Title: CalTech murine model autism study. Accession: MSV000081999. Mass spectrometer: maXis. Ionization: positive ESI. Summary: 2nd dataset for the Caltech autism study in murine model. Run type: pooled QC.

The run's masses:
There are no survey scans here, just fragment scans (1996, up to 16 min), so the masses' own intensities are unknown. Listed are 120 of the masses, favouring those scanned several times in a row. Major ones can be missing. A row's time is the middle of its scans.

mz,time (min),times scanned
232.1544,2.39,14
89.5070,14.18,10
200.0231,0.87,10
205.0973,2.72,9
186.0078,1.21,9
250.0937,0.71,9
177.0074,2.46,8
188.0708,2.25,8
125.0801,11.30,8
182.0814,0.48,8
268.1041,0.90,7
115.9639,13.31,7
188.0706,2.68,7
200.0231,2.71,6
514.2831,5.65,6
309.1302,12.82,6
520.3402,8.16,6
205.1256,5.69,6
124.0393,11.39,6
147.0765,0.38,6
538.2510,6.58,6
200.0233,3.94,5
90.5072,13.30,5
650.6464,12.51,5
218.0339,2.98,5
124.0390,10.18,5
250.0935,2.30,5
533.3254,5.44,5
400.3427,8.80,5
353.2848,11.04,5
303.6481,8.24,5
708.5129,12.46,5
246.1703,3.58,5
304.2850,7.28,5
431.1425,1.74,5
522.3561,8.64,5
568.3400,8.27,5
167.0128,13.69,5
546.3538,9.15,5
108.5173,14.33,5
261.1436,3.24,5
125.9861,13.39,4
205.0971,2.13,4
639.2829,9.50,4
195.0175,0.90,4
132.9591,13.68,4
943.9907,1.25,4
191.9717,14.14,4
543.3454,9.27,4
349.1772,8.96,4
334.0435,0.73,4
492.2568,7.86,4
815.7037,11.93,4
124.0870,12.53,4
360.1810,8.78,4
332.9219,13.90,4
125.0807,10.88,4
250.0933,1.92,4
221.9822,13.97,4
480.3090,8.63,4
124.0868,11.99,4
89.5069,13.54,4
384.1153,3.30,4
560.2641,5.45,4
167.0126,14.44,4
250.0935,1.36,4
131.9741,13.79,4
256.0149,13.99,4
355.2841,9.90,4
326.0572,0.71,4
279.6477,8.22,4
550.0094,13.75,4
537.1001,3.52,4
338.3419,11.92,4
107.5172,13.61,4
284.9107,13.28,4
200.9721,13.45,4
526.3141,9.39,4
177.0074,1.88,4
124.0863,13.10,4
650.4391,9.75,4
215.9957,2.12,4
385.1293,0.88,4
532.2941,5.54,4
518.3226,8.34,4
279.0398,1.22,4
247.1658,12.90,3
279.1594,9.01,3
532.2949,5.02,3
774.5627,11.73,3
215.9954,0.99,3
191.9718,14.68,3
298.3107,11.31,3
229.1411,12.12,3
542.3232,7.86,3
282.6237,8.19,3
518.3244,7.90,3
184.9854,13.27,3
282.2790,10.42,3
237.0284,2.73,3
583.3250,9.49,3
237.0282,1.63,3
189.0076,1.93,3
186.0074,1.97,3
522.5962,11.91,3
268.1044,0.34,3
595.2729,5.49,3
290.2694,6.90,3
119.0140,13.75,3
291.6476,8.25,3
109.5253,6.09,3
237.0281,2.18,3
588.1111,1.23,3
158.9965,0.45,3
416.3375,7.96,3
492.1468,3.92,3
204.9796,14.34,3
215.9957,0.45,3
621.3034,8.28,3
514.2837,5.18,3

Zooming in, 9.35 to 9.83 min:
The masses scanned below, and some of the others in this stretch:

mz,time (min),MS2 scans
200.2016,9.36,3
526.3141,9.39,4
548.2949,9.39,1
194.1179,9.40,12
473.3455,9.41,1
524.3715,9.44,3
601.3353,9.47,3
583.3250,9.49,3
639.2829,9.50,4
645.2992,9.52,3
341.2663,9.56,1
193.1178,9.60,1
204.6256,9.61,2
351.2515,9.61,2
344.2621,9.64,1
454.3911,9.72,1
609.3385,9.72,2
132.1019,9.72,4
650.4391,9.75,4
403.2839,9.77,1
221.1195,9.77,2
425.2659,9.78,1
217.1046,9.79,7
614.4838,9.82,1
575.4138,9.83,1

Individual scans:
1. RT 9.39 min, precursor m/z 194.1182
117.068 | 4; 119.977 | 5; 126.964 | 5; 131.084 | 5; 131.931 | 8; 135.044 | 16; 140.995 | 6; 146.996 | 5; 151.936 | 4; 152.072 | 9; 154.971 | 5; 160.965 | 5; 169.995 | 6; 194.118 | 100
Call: Ion formula probably C11H16NO2+.

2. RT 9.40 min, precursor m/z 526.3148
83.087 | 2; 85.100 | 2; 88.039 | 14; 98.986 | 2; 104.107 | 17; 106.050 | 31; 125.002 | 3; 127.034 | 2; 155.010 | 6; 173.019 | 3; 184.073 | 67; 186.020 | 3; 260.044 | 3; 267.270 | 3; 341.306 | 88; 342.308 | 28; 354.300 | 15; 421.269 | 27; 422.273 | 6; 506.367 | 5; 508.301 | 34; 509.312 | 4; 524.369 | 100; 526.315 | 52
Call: The ion is C24H49NO9P+.
Assigned peaks:
- 88.039 = C3H6NO2+
- 104.107 = C5H14NO+
- 106.050 = C3H8NO3+
- 155.010 = C3H8O5P+
- 184.073 = C5H15NO4P+
- 341.306 = C21H41O3+
- 354.300 = C21H40NO3+
- 421.269 = C21H42O6P+
- 508.301 = C24H47NO8P+ (H2O lost)
- 526.315 = C24H49NO9P+ (precursor)

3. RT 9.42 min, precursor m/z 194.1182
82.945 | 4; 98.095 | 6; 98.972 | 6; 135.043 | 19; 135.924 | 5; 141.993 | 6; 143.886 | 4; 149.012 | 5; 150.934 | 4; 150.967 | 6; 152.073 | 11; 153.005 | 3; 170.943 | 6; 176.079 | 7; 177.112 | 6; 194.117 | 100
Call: Ion formula probably C11H16NO2+. This scan alone may not settle the call.

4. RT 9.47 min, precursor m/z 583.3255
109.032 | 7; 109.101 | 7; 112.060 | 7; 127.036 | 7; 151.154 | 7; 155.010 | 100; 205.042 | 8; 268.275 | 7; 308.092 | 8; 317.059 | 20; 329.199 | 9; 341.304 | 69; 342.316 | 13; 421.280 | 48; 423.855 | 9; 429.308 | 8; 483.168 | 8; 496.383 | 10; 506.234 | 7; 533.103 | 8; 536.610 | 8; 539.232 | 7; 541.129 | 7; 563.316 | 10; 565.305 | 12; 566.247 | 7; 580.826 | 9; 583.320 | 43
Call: Probably LPI 18:0, C27H53O12P, as [M+H-H2O]+. This scan alone may not settle the call.
Assigned peaks:
- 109.101 = C8H13+
- 155.010 = C3H8O5P+
- 341.304 = C21H41O3+
- 421.280 = C21H41O8+
- 583.320 = C27H52O11P+ (precursor)

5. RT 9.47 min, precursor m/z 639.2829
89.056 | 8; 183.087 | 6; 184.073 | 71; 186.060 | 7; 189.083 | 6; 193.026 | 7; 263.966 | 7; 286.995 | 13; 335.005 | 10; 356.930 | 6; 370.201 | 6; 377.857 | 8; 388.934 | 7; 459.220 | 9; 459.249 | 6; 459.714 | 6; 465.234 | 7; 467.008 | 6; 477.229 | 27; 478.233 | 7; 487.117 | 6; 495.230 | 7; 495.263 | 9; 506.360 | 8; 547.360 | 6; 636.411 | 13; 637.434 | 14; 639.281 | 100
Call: Neutral losses: C6H10O5 to 477.229, C6H12O6 to 459.220. Formula: undetermined. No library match.

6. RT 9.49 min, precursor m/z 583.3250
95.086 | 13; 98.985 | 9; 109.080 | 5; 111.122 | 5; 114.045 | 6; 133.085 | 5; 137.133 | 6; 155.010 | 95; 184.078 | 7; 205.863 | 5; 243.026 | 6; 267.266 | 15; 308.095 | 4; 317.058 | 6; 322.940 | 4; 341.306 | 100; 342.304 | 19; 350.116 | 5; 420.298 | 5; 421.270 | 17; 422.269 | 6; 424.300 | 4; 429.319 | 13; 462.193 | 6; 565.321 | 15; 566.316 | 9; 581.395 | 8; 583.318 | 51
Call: Probably LPI 18:0, C27H53O12P, as [M+H-H2O]+.
Assigned peaks:
- 95.086 = C7H11+
- 98.985 = H4O4P+
- 133.085 = C6H13O3+
- 137.133 = C10H17+
- 155.010 = C3H8O5P+
- 243.026 = C6H12O8P+
- 267.266 = C18H35O+
- 341.306 = C21H41O3+
- 421.270 = C21H42O6P+
- 429.319 = C24H45O6+
- 583.318 = C27H52O11P+ (precursor)

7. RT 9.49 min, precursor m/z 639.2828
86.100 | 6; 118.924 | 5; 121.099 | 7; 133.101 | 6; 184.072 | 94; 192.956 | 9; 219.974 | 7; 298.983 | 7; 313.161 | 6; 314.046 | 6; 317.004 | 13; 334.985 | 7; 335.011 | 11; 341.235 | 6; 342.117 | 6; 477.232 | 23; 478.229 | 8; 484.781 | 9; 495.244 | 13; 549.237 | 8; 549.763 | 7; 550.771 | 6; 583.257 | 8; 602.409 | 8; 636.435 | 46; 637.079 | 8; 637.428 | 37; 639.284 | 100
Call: Neutral losses: C6H10O5 to 477.232. Formula: undetermined. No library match.

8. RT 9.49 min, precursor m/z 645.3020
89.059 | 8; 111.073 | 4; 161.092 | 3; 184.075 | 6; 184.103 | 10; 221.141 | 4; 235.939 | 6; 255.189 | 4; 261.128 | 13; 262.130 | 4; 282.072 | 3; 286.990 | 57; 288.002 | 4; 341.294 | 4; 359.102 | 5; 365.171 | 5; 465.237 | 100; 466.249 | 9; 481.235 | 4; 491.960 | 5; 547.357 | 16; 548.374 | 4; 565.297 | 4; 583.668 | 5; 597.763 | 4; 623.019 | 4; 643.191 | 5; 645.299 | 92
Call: Ion formula probably C36H46NaO9+.
Assigned peaks:
- 261.128 = C19H17O+
- 365.171 = C21H26NaO4+
- 465.237 = C30H34NaO3+

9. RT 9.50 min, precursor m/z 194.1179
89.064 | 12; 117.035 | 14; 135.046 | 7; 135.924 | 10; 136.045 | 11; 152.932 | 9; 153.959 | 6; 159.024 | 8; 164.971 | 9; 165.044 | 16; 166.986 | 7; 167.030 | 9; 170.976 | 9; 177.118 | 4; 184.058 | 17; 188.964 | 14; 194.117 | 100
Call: The ion is C11H16NO2+. This scan alone may not settle the call.

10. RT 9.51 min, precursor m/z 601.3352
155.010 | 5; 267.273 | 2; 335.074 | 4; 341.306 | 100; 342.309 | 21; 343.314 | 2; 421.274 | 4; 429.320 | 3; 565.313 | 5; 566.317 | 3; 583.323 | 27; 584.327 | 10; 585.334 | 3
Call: Elutes with scan 4, and the two masses fit one molecule, C27H53O12P, as [M+H-H2O]+ there and [M+H]+ here. Lipid LPI 18:0 (C27H53O12P, [M+H]+); chains and positions are not fixed.
Assigned peaks:
- 155.010 = C3H8O5P+
- 341.306 = C21H41O3+
- 565.313 = C27H50O10P+ (2 H2O lost)
- 583.323 = C27H52O11P+ (H2O lost)

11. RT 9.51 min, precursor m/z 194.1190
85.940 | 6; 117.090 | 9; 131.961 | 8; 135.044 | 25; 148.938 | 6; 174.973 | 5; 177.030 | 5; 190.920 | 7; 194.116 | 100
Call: The ion is C11H16NO2+. This scan alone may not settle the call.

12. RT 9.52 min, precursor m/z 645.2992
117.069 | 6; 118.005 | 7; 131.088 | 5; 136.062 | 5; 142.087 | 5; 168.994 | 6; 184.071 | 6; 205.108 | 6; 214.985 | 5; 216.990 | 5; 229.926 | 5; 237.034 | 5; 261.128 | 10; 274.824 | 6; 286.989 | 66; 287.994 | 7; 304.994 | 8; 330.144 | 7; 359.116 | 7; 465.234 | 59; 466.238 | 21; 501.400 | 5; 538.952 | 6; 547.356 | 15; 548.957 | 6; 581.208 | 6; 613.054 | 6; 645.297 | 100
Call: Neutral losses: C6H12O6 to 465.234. Formula: undetermined. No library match.

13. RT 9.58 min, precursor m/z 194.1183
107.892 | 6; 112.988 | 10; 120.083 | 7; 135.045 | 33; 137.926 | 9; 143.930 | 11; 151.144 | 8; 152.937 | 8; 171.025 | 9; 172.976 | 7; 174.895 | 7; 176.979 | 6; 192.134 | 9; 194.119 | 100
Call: Ion formula probably C11H16NO2+. This scan alone may not settle the call.

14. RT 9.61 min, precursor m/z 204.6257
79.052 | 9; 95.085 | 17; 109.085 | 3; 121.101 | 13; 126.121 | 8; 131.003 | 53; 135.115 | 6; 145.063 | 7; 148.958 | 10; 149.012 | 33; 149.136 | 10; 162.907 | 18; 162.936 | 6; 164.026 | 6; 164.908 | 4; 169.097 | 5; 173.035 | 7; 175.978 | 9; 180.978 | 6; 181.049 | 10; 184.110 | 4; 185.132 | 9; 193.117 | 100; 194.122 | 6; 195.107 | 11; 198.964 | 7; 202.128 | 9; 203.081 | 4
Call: Formula: undetermined. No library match.

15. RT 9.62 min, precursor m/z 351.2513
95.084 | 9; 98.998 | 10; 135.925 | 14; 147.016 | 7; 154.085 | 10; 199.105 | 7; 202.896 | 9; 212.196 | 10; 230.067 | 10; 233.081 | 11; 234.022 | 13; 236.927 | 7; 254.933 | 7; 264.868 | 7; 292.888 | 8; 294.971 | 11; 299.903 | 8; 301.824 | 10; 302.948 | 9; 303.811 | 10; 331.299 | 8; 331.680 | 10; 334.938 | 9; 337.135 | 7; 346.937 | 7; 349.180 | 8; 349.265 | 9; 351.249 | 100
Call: The ion is C19H36NaO4+. This ion alone may not settle the call.

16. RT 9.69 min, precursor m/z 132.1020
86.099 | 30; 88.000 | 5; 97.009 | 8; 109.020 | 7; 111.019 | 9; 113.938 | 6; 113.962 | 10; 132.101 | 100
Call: Ion formula probably C6H14NO2+. This scan alone may not settle the call.

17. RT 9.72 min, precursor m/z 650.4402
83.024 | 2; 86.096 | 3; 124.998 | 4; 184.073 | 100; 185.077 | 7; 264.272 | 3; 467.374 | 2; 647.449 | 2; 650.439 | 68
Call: A weak lead: PC 25:1;O, C33H64NO9P, [M+H]+. This scan alone may not settle the call.
Assigned peaks:
- 184.073 = C5H15NO4P+
- 650.439 = C33H65NO9P+ (precursor)

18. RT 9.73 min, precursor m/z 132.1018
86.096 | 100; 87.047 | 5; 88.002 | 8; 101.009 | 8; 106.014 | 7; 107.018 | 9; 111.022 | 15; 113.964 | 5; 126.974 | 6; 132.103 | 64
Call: Neutral losses: CH2O2 to 86.096. Tentative formulas, best first: C6H14NO2+ 0.15. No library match.

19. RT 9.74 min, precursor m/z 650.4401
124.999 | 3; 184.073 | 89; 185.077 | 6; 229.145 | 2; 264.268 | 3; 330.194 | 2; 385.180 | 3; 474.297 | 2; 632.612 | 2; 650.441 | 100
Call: C33H65NO9P+; most likely C33H64NO9P as [M+H]+. No structure assigned.
Assigned peaks:
- 184.073 = C5H15NO4P+
- 650.441 = C33H65NO9P+ (precursor)

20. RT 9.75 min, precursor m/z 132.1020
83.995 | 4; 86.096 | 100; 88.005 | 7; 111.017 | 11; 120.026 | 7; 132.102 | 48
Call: Tentatively Leucine, CC(C)CC(N)C(=O)O or a related isomer (C6H13NO2, [M+H]+).
Assigned peaks:
- 86.096 = C5H12N+ (CH2O2 lost)
- 132.102 = C6H14NO2+ (precursor)

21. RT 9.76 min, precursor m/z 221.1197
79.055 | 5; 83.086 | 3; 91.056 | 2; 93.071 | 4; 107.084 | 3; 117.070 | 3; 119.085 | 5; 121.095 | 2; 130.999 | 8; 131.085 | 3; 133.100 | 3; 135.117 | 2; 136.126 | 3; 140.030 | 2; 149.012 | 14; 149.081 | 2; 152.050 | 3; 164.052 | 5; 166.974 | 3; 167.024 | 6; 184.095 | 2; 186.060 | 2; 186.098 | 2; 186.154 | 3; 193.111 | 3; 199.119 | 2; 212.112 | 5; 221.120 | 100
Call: Formula: undetermined. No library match.

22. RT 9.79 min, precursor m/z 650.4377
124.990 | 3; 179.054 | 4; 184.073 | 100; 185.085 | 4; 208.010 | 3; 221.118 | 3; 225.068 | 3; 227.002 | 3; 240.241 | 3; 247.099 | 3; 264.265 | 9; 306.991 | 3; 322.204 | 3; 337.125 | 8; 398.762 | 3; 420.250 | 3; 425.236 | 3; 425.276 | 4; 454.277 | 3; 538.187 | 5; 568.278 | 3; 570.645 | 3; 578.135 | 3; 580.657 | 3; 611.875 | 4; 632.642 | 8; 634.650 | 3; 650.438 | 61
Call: Probably PC 25:1;O, C33H64NO9P, as [M+H]+.
Assigned peaks:
- 184.073 = C5H15NO4P+
- 650.438 = C33H65NO9P+ (precursor)

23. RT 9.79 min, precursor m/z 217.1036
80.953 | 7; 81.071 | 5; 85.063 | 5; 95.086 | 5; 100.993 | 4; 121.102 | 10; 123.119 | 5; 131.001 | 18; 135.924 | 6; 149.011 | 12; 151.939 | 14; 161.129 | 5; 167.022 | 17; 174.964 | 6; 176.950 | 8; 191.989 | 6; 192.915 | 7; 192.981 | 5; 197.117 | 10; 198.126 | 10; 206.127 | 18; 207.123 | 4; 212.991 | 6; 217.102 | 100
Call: Formula: undetermined. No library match.

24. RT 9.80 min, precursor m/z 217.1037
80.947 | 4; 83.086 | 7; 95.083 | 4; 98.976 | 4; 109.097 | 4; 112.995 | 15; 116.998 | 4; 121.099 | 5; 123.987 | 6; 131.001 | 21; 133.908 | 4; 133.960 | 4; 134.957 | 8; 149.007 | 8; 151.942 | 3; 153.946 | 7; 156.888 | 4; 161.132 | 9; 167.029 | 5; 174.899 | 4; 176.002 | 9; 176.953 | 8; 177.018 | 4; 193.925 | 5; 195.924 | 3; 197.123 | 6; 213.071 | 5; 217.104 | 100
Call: Formula: undetermined. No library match.

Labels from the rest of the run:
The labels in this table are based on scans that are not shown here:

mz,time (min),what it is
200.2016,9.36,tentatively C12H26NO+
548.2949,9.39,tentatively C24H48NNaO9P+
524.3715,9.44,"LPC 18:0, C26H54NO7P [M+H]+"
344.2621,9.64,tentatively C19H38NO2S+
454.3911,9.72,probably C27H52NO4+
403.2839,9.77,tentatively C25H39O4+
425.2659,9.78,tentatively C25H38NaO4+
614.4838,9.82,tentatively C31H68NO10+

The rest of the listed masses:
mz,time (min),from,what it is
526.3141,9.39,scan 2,C24H49NO9P+
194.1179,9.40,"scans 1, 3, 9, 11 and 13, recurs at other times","tentatively C11H16NO2+ (perhaps background, or a peak's tail)"
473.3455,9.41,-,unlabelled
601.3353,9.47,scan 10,"LPI 18:0, C27H53O12P [M+H]+"
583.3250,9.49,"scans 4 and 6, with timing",probably [M+H-H2O]+ of the molecule that gives 601.3353 (LPI 18:0)
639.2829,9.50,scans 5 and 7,unlabelled
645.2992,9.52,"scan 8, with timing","tentatively C36H46NaO9+, though it may just be [M+2Na-H]+ of the molecule that gives 601.3353 (LPI 18:0)"
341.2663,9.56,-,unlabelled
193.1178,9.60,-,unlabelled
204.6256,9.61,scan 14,unlabelled
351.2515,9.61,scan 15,probably C19H36NaO4+
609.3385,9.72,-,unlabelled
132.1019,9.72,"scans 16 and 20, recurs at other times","tentatively Leucine or an isomer, C6H13NO2 [M+H]+ (perhaps background, or a peak's tail)"
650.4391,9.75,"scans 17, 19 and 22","likely PC 25:1;O, C33H64NO9P [M+H]+"
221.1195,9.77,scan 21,unlabelled
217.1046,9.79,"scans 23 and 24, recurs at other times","unlabelled (perhaps background, or a peak's tail)"
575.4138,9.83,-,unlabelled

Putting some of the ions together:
- At 9.47 min, 2 masses probably come from one molecule, LPI 18:0 (C27H53O12P): 601.3353 [M+H]+ and 583.3250 [M+H-H2O]+.